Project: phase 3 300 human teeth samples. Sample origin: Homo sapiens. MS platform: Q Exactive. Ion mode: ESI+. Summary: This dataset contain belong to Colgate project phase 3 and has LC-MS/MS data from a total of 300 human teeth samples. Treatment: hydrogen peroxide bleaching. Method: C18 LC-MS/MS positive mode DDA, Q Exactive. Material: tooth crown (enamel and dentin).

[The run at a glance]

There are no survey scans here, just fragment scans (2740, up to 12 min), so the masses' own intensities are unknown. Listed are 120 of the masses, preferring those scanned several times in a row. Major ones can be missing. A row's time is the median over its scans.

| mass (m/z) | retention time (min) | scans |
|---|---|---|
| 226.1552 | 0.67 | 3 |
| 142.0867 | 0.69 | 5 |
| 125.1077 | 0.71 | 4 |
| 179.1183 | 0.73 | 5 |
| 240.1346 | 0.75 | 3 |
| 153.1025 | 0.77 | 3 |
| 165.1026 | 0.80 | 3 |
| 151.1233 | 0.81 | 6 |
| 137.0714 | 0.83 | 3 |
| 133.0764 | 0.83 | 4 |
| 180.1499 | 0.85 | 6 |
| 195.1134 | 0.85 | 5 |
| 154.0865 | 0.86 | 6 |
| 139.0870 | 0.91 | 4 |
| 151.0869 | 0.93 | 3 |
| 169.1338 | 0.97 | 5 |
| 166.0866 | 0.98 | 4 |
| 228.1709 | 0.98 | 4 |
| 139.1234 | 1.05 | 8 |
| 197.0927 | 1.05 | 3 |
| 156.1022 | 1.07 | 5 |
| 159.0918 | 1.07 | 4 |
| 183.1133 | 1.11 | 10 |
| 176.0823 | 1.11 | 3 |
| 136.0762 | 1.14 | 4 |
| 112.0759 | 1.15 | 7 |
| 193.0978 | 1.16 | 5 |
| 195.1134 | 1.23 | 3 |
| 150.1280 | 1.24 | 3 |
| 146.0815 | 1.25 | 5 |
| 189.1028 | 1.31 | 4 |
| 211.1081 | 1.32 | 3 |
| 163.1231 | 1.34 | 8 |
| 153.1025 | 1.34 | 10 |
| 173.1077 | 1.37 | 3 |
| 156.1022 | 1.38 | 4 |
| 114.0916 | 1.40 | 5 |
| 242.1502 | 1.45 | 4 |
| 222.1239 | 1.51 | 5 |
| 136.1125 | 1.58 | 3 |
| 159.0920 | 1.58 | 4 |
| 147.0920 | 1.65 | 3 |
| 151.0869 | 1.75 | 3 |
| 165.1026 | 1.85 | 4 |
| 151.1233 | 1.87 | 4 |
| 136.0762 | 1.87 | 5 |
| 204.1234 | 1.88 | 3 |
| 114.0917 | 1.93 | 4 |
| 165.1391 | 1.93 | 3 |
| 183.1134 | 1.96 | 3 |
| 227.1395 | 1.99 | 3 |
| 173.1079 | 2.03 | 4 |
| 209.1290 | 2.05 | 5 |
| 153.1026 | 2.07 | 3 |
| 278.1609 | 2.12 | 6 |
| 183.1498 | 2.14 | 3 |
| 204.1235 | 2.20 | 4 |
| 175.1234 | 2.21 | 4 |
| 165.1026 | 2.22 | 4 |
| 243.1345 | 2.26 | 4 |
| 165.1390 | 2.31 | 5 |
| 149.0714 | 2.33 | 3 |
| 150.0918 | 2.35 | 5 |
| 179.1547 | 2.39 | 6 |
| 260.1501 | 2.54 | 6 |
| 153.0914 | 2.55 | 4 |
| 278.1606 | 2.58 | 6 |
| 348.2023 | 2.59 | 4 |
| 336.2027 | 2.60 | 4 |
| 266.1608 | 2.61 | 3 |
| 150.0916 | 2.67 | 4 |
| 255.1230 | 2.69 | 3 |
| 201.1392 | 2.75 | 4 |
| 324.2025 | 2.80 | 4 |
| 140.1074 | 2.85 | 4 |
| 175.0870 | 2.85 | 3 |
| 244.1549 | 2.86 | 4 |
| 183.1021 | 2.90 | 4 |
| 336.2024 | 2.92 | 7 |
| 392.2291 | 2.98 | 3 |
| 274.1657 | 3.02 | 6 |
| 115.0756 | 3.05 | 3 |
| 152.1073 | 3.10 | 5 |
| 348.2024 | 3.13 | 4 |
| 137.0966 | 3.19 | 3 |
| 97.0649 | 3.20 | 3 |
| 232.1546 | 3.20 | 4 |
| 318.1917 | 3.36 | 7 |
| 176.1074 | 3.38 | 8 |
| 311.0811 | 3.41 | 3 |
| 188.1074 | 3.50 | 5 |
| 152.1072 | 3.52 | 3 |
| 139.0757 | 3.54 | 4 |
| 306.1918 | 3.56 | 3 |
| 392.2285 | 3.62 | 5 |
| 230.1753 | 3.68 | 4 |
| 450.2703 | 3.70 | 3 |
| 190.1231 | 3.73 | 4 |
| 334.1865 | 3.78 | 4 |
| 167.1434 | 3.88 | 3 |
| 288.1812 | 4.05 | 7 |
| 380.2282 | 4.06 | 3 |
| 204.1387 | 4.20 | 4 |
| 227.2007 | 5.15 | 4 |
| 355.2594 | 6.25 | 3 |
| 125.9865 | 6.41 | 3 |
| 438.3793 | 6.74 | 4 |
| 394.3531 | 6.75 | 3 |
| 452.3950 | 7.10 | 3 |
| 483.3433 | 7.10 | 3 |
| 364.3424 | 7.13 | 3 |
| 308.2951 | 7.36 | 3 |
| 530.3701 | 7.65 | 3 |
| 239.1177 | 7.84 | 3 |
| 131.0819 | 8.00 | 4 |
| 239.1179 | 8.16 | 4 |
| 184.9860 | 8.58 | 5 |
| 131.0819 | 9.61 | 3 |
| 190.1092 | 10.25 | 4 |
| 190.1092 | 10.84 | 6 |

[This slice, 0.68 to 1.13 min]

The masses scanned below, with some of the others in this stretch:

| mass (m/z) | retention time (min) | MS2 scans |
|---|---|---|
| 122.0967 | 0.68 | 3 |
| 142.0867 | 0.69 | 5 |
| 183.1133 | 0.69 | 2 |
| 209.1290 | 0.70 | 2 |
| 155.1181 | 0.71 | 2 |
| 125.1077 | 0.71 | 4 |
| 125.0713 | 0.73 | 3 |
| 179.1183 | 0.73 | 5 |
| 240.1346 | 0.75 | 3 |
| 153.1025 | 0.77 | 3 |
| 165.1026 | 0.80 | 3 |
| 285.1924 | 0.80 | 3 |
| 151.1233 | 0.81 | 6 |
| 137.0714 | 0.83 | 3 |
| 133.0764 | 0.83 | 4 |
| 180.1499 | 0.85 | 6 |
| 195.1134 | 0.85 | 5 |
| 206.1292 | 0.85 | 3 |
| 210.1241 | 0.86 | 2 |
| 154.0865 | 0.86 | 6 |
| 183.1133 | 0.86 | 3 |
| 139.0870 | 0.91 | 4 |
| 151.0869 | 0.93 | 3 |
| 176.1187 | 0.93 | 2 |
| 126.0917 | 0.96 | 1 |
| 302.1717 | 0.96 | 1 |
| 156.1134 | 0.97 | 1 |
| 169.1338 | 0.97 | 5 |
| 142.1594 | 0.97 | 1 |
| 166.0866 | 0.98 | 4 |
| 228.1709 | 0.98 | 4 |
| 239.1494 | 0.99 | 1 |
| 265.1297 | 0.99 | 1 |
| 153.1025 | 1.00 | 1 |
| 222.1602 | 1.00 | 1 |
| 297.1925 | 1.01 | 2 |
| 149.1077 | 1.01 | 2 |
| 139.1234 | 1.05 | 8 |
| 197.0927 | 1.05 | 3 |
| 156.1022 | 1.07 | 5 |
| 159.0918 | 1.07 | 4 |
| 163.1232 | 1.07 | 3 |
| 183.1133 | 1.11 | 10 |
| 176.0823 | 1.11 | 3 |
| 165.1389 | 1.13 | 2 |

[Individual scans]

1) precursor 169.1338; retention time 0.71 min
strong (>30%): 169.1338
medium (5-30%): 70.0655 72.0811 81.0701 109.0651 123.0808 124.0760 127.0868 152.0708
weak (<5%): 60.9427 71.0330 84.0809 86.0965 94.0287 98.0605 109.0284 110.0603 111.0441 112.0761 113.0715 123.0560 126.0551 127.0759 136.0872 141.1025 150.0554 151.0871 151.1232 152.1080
Ion formula C9H17N2O+; adduct and structure open. Possibly formed in the source.
Annotated peaks:
- 169.1338 C9H17N2O+ precursor
- 152.1080 C9H14NO+ (loss of NH3)
- 151.1232 C9H15N2+ (loss of H2O)
- 141.1025 C7H13N2O+ (loss of C2H4)
- 127.0868 C6H11N2O+ (loss of C3H6)
- 124.0760 C7H10NO+ (loss of C2H7N)
- 123.0808 C8H11O+ (loss of CH6N2)
- 113.0715 C5H9N2O+ (loss of C4H8)
- 112.0761 C6H10NO+ (loss of C3H7N)
- 110.0603 C6H8NO+ (loss of C3H9N)
- 109.0651 C7H9O+ (loss of C2H8N2)
- 98.0605 C5H8NO+ (loss of C4H9N)
- 86.0965 C5H12N+ (loss of C4H5NO)
- 84.0809 C5H10N+ (loss of C4H7NO)
- 81.0701 C6H9+ (loss of C3H8N2O)
- 72.0811 C4H10N+ (loss of C5H7NO)
- 70.0655 C4H8N+ (loss of C5H9NO)

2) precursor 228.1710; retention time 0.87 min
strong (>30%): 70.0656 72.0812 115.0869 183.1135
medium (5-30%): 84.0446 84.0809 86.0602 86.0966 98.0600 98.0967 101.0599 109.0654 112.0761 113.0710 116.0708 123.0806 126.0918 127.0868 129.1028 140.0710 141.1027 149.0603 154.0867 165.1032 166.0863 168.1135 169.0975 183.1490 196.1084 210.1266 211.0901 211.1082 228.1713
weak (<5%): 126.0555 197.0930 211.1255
Tentative composition C11H22N3O2+.
Annotated peaks:
- 228.1713 C11H22N3O2+ precursor
- 183.1490 C10H19N2O+ (loss of CH3NO)
- 183.1135 C9H15N2O2+ (loss of C2H7N)
- 169.0975 C8H13N2O2+ (loss of C3H9N)
- 168.1135 C8H14N3O+ (loss of C3H8O)
- 165.1032 C9H13N2O+
- 154.0867 C8H12NO2+ (loss of C3H10N2)
- 141.1027 C7H13N2O+ (loss of C4H9NO)
- 140.0710 C7H10NO2+ (loss of C4H12N2)
- 129.1028 C6H13N2O+ (loss of C5H9NO)
- 127.0868 C6H11N2O+
- 126.0918 C7H12NO+
- 126.0555 C6H8NO2+
- 123.0806 C8H11O+
- 116.0708 C5H10NO2+
- 115.0869 C5H11N2O+
- 113.0710 C5H9N2O+
- 112.0761 C6H10NO+
- 109.0654 C7H9O+
- 101.0599 C5H9O2+
- 98.0967 C6H12N+
- 98.0600 C5H8NO+
- 86.0966 C5H12N+
- 86.0602 C4H8NO+
- 84.0809 C5H10N+
- 84.0446 C4H6NO+
- 72.0812 C4H10N+
- 70.0656 C4H8N+

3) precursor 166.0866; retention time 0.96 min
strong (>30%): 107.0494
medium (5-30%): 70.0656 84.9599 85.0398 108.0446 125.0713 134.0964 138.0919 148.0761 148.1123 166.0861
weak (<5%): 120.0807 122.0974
Ion formula C9H12NO2+; adduct and structure open.
Annotated peaks:
- 166.0861 C9H12NO2+ precursor
- 148.0761 C9H10NO+ (loss of H2O)
- 138.0919 C8H12NO+ (loss of CO)
- 122.0974 C8H12N+ (loss of CO2)
- 120.0807 C8H10N+ (loss of CH2O2)
- 108.0446 C6H6NO+ (loss of C3H6O)
- 107.0494 C7H7O+ (loss of C2H5NO)
- 70.0656 C4H8N+ (loss of C5H4O2)

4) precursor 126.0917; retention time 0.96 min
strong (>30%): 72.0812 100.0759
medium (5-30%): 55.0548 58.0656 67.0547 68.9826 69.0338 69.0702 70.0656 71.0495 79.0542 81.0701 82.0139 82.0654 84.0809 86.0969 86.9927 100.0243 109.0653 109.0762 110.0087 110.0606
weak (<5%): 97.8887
Ion formula C7H12NO+; adduct and structure open.
Annotated peaks:
- 110.0606 C6H8NO+ (loss of CH4)
- 109.0653 C7H9O+ (loss of NH3)
- 100.0759 C5H10NO+ (loss of C2H2)
- 84.0809 C5H10N+ (loss of C2H2O)
- 82.0654 C5H8N+ (loss of C2H4O)
- 81.0701 C6H9+ (loss of CH3NO)
- 79.0542 C6H7+ (loss of CH5NO)
- 72.0812 C4H10N+ (loss of C3H2O)
- 71.0495 C4H7O+ (loss of C3H5N)
- 70.0656 C4H8N+ (loss of C3H4O)
- 69.0702 C5H9+ (loss of C2H3NO)
- 69.0338 C4H5O+ (loss of C3H7N)
- 67.0547 C5H7+ (loss of C2H5NO)
- 58.0656 C3H8N+ (loss of C4H4O)
- 55.0548 C4H7+ (loss of C3H5NO)

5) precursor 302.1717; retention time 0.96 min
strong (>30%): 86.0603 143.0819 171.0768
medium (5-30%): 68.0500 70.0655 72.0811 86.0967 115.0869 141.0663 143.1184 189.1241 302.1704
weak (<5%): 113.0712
Ion C13H24N3O5+, likely [M+H]+ of C13H23N3O5; structure open.
Ranked candidates for C13H23N3O5 [M+H]+:
- CC(C)CC(NC(=O)CNC(=O)C1CC(O)CN1)C(=O)O (in silico) 10%
- CCC(C)C(NC(=O)CNC(=O)C1CC(O)CN1)C(=O)O (in silico) 6%
- not listed 84%
Annotated peaks:
- 302.1704 C13H24N3O5+ precursor
- 189.1241 C8H17N2O3+
- 171.0768 C7H11N2O3+
- 143.1184 C7H15N2O+
- 143.0819 C6H11N2O2+
- 141.0663 C6H9N2O2+
- 115.0869 C5H11N2O+
- 113.0712 C5H9N2O+
- 86.0967 C5H12N+
- 86.0603 C4H8NO+
- 72.0811 C4H10N+
- 70.0655 C4H8N+
- 68.0500 C4H6N+

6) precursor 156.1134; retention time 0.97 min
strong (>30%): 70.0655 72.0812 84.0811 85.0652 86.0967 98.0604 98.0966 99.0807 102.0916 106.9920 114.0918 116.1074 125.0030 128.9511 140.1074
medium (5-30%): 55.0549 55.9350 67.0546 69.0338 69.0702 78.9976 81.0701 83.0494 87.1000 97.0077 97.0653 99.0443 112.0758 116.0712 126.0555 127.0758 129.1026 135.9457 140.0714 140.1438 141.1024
Ion C7H14N3O+, likely [M+H]+ of C7H13N3O; structure open. This scan alone may not settle the call.
Annotated peaks:
- 129.1026 C6H13N2O+ (loss of HCN)
- 116.1074 C6H14NO+ (loss of CN2)
- 114.0918 C6H12NO+ (loss of CH2N2)
- 112.0758 C6H10NO+ (loss of CH4N2)
- 102.0916 C5H12NO+ (loss of C2H2N2)
- 99.0807 C6H11O+ (loss of CH3N3)
- 98.0966 C6H12N+ (loss of CH2N2O)
- 98.0604 C5H8NO+ (loss of C2H6N2)
- 97.0653 C6H9O+ (loss of CH5N3)
- 86.0967 C5H12N+ (loss of C2H2N2O)
- 85.0652 C5H9O+ (loss of C2H5N3)
- 84.0811 C5H10N+ (loss of C2H4N2O)
- 83.0494 C5H7O+ (loss of C2H7N3)
- 81.0701 C6H9+ (loss of CH5N3O)
- 72.0812 C4H10N+ (loss of C3H4N2O)
- 70.0655 C4H8N+ (loss of C3H6N2O)
- 69.0702 C5H9+ (loss of C2H5N3O)
- 69.0338 C4H5O+ (loss of C3H9N3)
- 67.0546 C5H7+ (loss of C2H7N3O)
- 55.0549 C4H7+

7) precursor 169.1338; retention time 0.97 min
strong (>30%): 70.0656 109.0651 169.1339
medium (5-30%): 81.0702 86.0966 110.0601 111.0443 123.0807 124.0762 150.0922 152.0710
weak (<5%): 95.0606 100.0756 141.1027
Ion formula C9H17N2O+; adduct and structure open.
Annotated peaks:
- 169.1339 C9H17N2O+ precursor
- 141.1027 C7H13N2O+ (loss of C2H4)
- 124.0762 C7H10NO+ (loss of C2H7N)
- 123.0807 C8H11O+ (loss of CH6N2)
- 110.0601 C6H8NO+ (loss of C3H9N)
- 109.0651 C7H9O+ (loss of C2H8N2)
- 100.0756 C5H10NO+ (loss of C4H7N)
- 95.0606 C5H7N2+ (loss of C4H10O)
- 86.0966 C5H12N+ (loss of C4H5NO)
- 81.0702 C6H9+ (loss of C3H8N2O)
- 70.0656 C4H8N+ (loss of C5H9NO)

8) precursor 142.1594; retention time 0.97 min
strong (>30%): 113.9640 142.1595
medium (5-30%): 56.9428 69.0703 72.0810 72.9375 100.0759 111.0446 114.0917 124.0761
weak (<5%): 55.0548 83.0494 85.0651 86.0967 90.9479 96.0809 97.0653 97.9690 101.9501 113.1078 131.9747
Tentative composition C9H20N+. The call may need more than this one scan.

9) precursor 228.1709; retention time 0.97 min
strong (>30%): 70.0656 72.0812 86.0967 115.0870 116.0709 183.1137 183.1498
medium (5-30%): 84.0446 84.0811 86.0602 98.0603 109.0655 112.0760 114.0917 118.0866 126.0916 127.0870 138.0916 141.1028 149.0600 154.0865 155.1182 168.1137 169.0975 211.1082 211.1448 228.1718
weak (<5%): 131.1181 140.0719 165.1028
Ion formula C11H22N3O2+; adduct and structure open.
Annotated peaks:
- 228.1718 C11H22N3O2+ precursor
- 211.1448 C11H19N2O2+ (loss of NH3)
- 183.1498 C10H19N2O+ (loss of CH3NO)
- 183.1137 C9H15N2O2+ (loss of C2H7N)
- 169.0975 C8H13N2O2+ (loss of C3H9N)
- 168.1137 C8H14N3O+ (loss of C3H8O)
- 165.1028 C9H13N2O+
- 155.1182 C8H15N2O+ (loss of C3H7NO)
- 154.0865 C8H12NO2+ (loss of C3H10N2)
- 141.1028 C7H13N2O+ (loss of C4H9NO)
- 140.0719 C7H10NO2+ (loss of C4H12N2)
- 138.0916 C8H12NO+ (loss of C3H10N2O)
- 131.1181 C6H15N2O+ (loss of C5H7NO)
- 127.0870 C6H11N2O+
- 126.0916 C7H12NO+
- 118.0866 C5H12NO2+
- 116.0709 C5H10NO2+
- 115.0870 C5H11N2O+
- 114.0917 C6H12NO+
- 112.0760 C6H10NO+
- 109.0655 C7H9O+
- 98.0603 C5H8NO+
- 86.0967 C5H12N+
- 86.0602 C4H8NO+
- 84.0811 C5H10N+
- 84.0446 C4H6NO+
- 72.0812 C4H10N+
- 70.0656 C4H8N+

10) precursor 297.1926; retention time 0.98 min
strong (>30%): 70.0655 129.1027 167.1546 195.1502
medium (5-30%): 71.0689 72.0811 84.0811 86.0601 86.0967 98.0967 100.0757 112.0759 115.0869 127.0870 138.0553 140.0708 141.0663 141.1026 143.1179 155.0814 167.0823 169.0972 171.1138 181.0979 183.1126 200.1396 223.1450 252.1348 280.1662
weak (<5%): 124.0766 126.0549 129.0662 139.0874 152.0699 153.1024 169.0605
Ion C14H25N4O3+, likely [M+H]+ of C14H24N4O3; structure open.
Annotated peaks:
- 280.1662 C14H22N3O3+ (loss of NH3)
- 252.1348 C12H18N3O3+ (loss of C2H7N)
- 223.1450 C12H19N2O2+ (loss of C2H6N2O)
- 200.1396 C9H18N3O2+ (loss of C5H7NO)
- 195.1502 C11H19N2O+
- 183.1126 C9H15N2O2+
- 181.0979 C9H13N2O2+
- 171.1138 C8H15N2O2+
- 169.0972 C8H13N2O2+
- 169.0605 C7H9N2O3+
- 167.1546 C10H19N2+
- 167.0823 C8H11N2O2+
- 155.0814 C7H11N2O2+
- 153.1024 C8H13N2O+
- 143.1179 C7H15N2O+
- 141.1026 C7H13N2O+
- 141.0663 C6H9N2O2+
- 140.0708 C7H10NO2+
- 139.0874 C7H11N2O+
- 138.0553 C7H8NO2+
- 129.1027 C6H13N2O+
- 129.0662 C5H9N2O2+
- 127.0870 C6H11N2O+
- 126.0549 C6H8NO2+
- 124.0766 C7H10NO+
- 115.0869 C5H11N2O+
- 112.0759 C6H10NO+
- 100.0757 C5H10NO+
- 98.0967 C6H12N+
- 86.0967 C5H12N+
- 86.0601 C4H8NO+
- 84.0811 C5H10N+
- 72.0811 C4H10N+
- 70.0655 C4H8N+

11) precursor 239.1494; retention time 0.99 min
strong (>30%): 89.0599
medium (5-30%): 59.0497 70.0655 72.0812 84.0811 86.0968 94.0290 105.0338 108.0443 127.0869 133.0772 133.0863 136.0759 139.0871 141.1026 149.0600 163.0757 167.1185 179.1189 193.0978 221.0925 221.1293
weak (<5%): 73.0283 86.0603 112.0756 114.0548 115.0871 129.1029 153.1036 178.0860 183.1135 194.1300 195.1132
Fragments with one fitting formula: 167.1185 C9H15N2O+, 141.1026 C7H13N2O+, 139.0871 C7H11N2O+, 136.0759 C8H10NO+, 133.0863 C6H13O3+, 127.0869 C6H11N2O+, 108.0443 C6H6NO+, 94.0290 C5H4NO+, 89.0599 C4H9O2+, 86.0968 C5H12N+, 84.0811 C5H10N+, 72.0812 C4H10N+, 70.0655 C4H8N+, 59.0497 C3H7O+.

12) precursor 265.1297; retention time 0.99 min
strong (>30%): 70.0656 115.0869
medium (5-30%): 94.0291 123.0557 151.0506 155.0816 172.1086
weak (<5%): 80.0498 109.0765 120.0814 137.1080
Ion C12H17N4O3+, likely [M+H]+ of C12H16N4O3; structure open. Class: Carboxylic acids and derivatives.
Annotated peaks:
- 172.1086 C7H14N3O2+ (loss of C5H3NO)
- 155.0816 C7H11N2O2+
- 151.0506 C7H7N2O2+
- 137.1080 C8H13N2+
- 123.0557 C6H7N2O+
- 120.0814 C8H10N+
- 115.0869 C5H11N2O+
- 109.0765 C6H9N2+
- 94.0291 C5H4NO+
- 80.0498 C5H6N+
- 70.0656 C4H8N+

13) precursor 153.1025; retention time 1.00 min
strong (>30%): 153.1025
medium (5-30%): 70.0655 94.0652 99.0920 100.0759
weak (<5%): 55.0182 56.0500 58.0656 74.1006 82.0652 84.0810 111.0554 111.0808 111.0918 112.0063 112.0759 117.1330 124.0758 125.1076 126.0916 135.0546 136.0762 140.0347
Ion formula C8H13N2O+; adduct and structure open.
Annotated peaks:
- 153.1025 C8H13N2O+ precursor
- 136.0762 C8H10NO+ (loss of NH3)
- 126.0916 C7H12NO+ (loss of HCN)
- 125.1076 C7H13N2+ (loss of CO)
- 124.0758 C7H10NO+ (loss of CH3N)
- 112.0759 C6H10NO+ (loss of C2H3N)
- 111.0918 C6H11N2+ (loss of C2H2O)
- 111.0808 C7H11O+ (loss of CH2N2)
- 111.0554 C5H7N2O+ (loss of C3H6)
- 100.0759 C5H10NO+ (loss of C3H3N)
- 99.0920 C5H11N2+ (loss of C3H2O)
- 94.0652 C6H8N+ (loss of C2H5NO)
- 84.0810 C5H10N+ (loss of C3H3NO)
- 82.0652 C5H8N+ (loss of C3H5NO)
- 70.0655 C4H8N+ (loss of C4H5NO)
- 58.0656 C3H8N+ (loss of C5H5NO)
- 56.0500 C3H6N+ (loss of C5H7NO)
- 55.0182 C3H3O+ (loss of C5H10N2)

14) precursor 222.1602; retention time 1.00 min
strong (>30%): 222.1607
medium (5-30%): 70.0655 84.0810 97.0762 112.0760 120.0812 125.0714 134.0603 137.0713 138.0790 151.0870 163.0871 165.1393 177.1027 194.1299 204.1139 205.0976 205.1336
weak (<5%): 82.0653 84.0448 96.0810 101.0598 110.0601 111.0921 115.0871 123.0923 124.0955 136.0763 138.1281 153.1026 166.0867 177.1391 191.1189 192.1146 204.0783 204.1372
Tentative composition C12H20N3O+. This scan alone may not settle the call.
Annotated peaks:
- 222.1607 C12H20N3O+ precursor
- 205.1336 C12H17N2O+ (loss of NH3)
- 194.1299 C10H16N3O+ (loss of C2H4)
- 192.1146 C10H14N3O+ (loss of C2H6)
- 191.1189 C11H15N2O+ (loss of CH5N)
- 177.1391 C11H17N2+ (loss of CH3NO)
- 177.1027 C10H13N2O+ (loss of C2H7N)
- 165.1393 C10H17N2+ (loss of C2H3NO)
- 163.0871 C9H11N2O+ (loss of C3H9N)
- 153.1026 C8H13N2O+ (loss of C4H7N)
- 151.0870 C8H11N2O+ (loss of C4H9N)
- 138.1281 C9H16N+ (loss of C3H4N2O)
- 138.0790 C7H10N2O+•
- 137.0713 C7H9N2O+ (loss of C5H11N)
- 136.0763 C8H10NO+ (loss of C4H10N2)
- 134.0603 C8H8NO+ (loss of C4H12N2)
- 125.0714 C6H9N2O+ (loss of C6H11N)
- 123.0923 C7H11N2+ (loss of C5H9NO)
- 120.0812 C8H10N+
- 115.0871 C5H11N2O+
- 112.0760 C6H10NO+
- 111.0921 C6H11N2+
- 110.0601 C6H8NO+
- 97.0762 C5H9N2+
- 96.0810 C6H10N+
- 84.0810 C5H10N+
- 84.0448 C4H6NO+
- 82.0653 C5H8N+
- 70.0655 C4H8N+

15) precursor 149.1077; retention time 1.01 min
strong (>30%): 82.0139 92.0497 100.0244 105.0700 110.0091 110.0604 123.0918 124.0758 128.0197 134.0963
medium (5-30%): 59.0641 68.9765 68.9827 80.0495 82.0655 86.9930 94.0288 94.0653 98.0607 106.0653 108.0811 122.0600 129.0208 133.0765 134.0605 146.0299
Ion formula C9H13N2+; adduct and structure open. This scan alone may not settle the call. Some main peaks are unassigned, so the spectrum may be mixed.

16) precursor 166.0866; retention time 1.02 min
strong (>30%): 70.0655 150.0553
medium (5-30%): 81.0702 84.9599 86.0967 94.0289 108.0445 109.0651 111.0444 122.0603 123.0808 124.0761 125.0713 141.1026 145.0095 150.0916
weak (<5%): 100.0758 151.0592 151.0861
Ion formula C9H12NO2+; adduct and structure open.
Annotated peaks:
- 150.0553 C8H8NO2+ (loss of CH4)
- 124.0761 C7H10NO+ (loss of C2H2O)
- 123.0808 C8H11O+ (loss of HNCO)
- 122.0603 C7H8NO+ (loss of C2H4O)
- 111.0444 C6H7O2+ (loss of C3H5N)
- 109.0651 C7H9O+ (loss of C2H3NO)
- 108.0445 C6H6NO+ (loss of C3H6O)
- 100.0758 C5H10NO+ (loss of C4H2O)
- 94.0289 C5H4NO+ (loss of C4H8O)
- 81.0702 C6H9+ (loss of C3H3NO2)
- 70.0655 C4H8N+ (loss of C5H4O2)

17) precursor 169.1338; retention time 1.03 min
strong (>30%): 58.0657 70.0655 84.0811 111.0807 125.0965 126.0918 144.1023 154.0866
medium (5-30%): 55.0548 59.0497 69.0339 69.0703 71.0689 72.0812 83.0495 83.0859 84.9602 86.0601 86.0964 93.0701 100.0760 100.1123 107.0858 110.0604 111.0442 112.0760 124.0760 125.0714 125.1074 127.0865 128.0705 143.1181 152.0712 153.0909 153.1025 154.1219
Tentative composition C9H17N2O+.
Annotated peaks:
- 153.1025 C8H13N2O+ (loss of CH4)
- 143.1181 C7H15N2O+ (loss of C2H2)
- 127.0865 C6H11N2O+ (loss of C3H6)
- 126.0918 C7H12NO+ (loss of C2H5N)
- 125.1074 C7H13N2+ (loss of C2H4O)
- 125.0965 C8H13O+ (loss of CH4N2)
- 125.0714 C6H9N2O+ (loss of C3H8)
- 124.0760 C7H10NO+ (loss of C2H7N)
- 112.0760 C6H10NO+ (loss of C3H7N)
- 111.0807 C7H11O+ (loss of C2H6N2)
- 110.0604 C6H8NO+ (loss of C3H9N)
- 107.0858 C8H11+ (loss of CH6N2O)
- 100.1123 C6H14N+ (loss of C3H3NO)
- 100.0760 C5H10NO+ (loss of C4H7N)
- 93.0701 C7H9+ (loss of C2H8N2O)
- 86.0964 C5H12N+ (loss of C4H5NO)
- 86.0601 C4H8NO+ (loss of C5H9N)
- 84.0811 C5H10N+ (loss of C4H7NO)
- 83.0859 C6H11+ (loss of C3H6N2O)
- 83.0495 C5H7O+ (loss of C4H10N2)
- 72.0812 C4H10N+ (loss of C5H7NO)
- 70.0655 C4H8N+ (loss of C5H9NO)
- 69.0703 C5H9+
- 69.0339 C4H5O+
- 59.0497 C3H7O+
- 58.0657 C3H8N+
- 55.0548 C4H7+

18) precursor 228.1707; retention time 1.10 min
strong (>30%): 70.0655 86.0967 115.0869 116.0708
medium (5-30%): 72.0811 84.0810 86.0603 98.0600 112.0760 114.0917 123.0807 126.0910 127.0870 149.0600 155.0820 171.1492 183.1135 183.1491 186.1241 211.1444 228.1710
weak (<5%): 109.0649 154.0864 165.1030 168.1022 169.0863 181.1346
Ion formula C11H22N3O2+; adduct and structure open.
Annotated peaks:
- 228.1710 C11H22N3O2+ precursor
- 211.1444 C11H19N2O2+ (loss of NH3)
- 186.1241 C8H16N3O2+ (loss of C3H6)
- 183.1491 C10H19N2O+ (loss of CH3NO)
- 183.1135 C9H15N2O2+ (loss of C2H7N)
- 181.1346 C10H17N2O+ (loss of CH5NO)
- 171.1492 C9H19N2O+ (loss of C2H3NO)
- 168.1022 C9H14NO2+ (loss of C2H8N2)
- 165.1030 C9H13N2O+
- 155.0820 C7H11N2O2+ (loss of C4H11N)
- 154.0864 C8H12NO2+ (loss of C3H10N2)
- 127.0870 C6H11N2O+
- 126.0910 C7H12NO+
- 123.0807 C8H11O+
- 116.0708 C5H10NO2+
- 115.0869 C5H11N2O+
- 114.0917 C6H12NO+
- 112.0760 C6H10NO+
- 109.0649 C7H9O+
- 98.0600 C5H8NO+
- 86.0967 C5H12N+
- 86.0603 C4H8NO+
- 84.0810 C5H10N+
- 72.0811 C4H10N+
- 70.0655 C4H8N+

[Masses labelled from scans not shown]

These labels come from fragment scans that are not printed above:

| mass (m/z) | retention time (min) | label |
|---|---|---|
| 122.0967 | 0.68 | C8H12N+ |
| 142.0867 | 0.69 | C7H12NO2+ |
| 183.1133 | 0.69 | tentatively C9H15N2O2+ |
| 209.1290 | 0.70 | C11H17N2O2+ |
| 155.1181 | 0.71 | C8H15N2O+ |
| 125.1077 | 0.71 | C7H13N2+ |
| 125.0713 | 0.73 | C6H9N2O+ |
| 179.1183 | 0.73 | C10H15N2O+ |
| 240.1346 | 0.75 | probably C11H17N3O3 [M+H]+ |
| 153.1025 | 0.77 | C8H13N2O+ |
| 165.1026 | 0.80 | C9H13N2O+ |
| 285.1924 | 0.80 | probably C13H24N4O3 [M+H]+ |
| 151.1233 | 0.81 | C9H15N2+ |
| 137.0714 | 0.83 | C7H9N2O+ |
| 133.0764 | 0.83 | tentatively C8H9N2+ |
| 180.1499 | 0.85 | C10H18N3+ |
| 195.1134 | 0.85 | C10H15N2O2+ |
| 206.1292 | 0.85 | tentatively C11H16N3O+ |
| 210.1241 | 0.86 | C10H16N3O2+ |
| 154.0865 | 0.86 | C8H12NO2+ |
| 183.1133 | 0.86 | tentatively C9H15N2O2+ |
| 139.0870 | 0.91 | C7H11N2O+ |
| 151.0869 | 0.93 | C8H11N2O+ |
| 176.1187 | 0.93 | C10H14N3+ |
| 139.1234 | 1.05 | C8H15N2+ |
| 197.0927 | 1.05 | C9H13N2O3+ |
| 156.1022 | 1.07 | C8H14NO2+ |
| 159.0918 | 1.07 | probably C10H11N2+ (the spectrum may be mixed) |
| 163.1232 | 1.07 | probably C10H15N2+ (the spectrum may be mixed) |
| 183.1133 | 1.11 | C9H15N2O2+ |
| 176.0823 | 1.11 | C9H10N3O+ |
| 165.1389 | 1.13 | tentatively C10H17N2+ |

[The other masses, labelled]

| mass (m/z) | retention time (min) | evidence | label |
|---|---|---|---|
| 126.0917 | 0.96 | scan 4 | C7H12NO+ |
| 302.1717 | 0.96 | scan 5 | probably C13H23N3O5 [M+H]+ |
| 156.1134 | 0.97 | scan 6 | probably C7H13N3O [M+H]+ |
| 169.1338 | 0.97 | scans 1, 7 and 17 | C9H17N2O+ |
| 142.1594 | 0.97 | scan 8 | tentatively C9H20N+ |
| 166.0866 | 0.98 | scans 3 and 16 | C9H12NO2+ |
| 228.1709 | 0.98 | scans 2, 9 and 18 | tentatively C11H22N3O2+ |
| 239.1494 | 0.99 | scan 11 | unknown |
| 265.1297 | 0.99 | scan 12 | probably C12H16N4O3 [M+H]+ |
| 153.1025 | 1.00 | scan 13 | C8H13N2O+ |
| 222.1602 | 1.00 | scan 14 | tentatively C12H20N3O+ |
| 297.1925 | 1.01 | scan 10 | probably C14H24N4O3 [M+H]+ |
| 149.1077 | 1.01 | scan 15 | probably C9H13N2+ (the spectrum may be mixed) |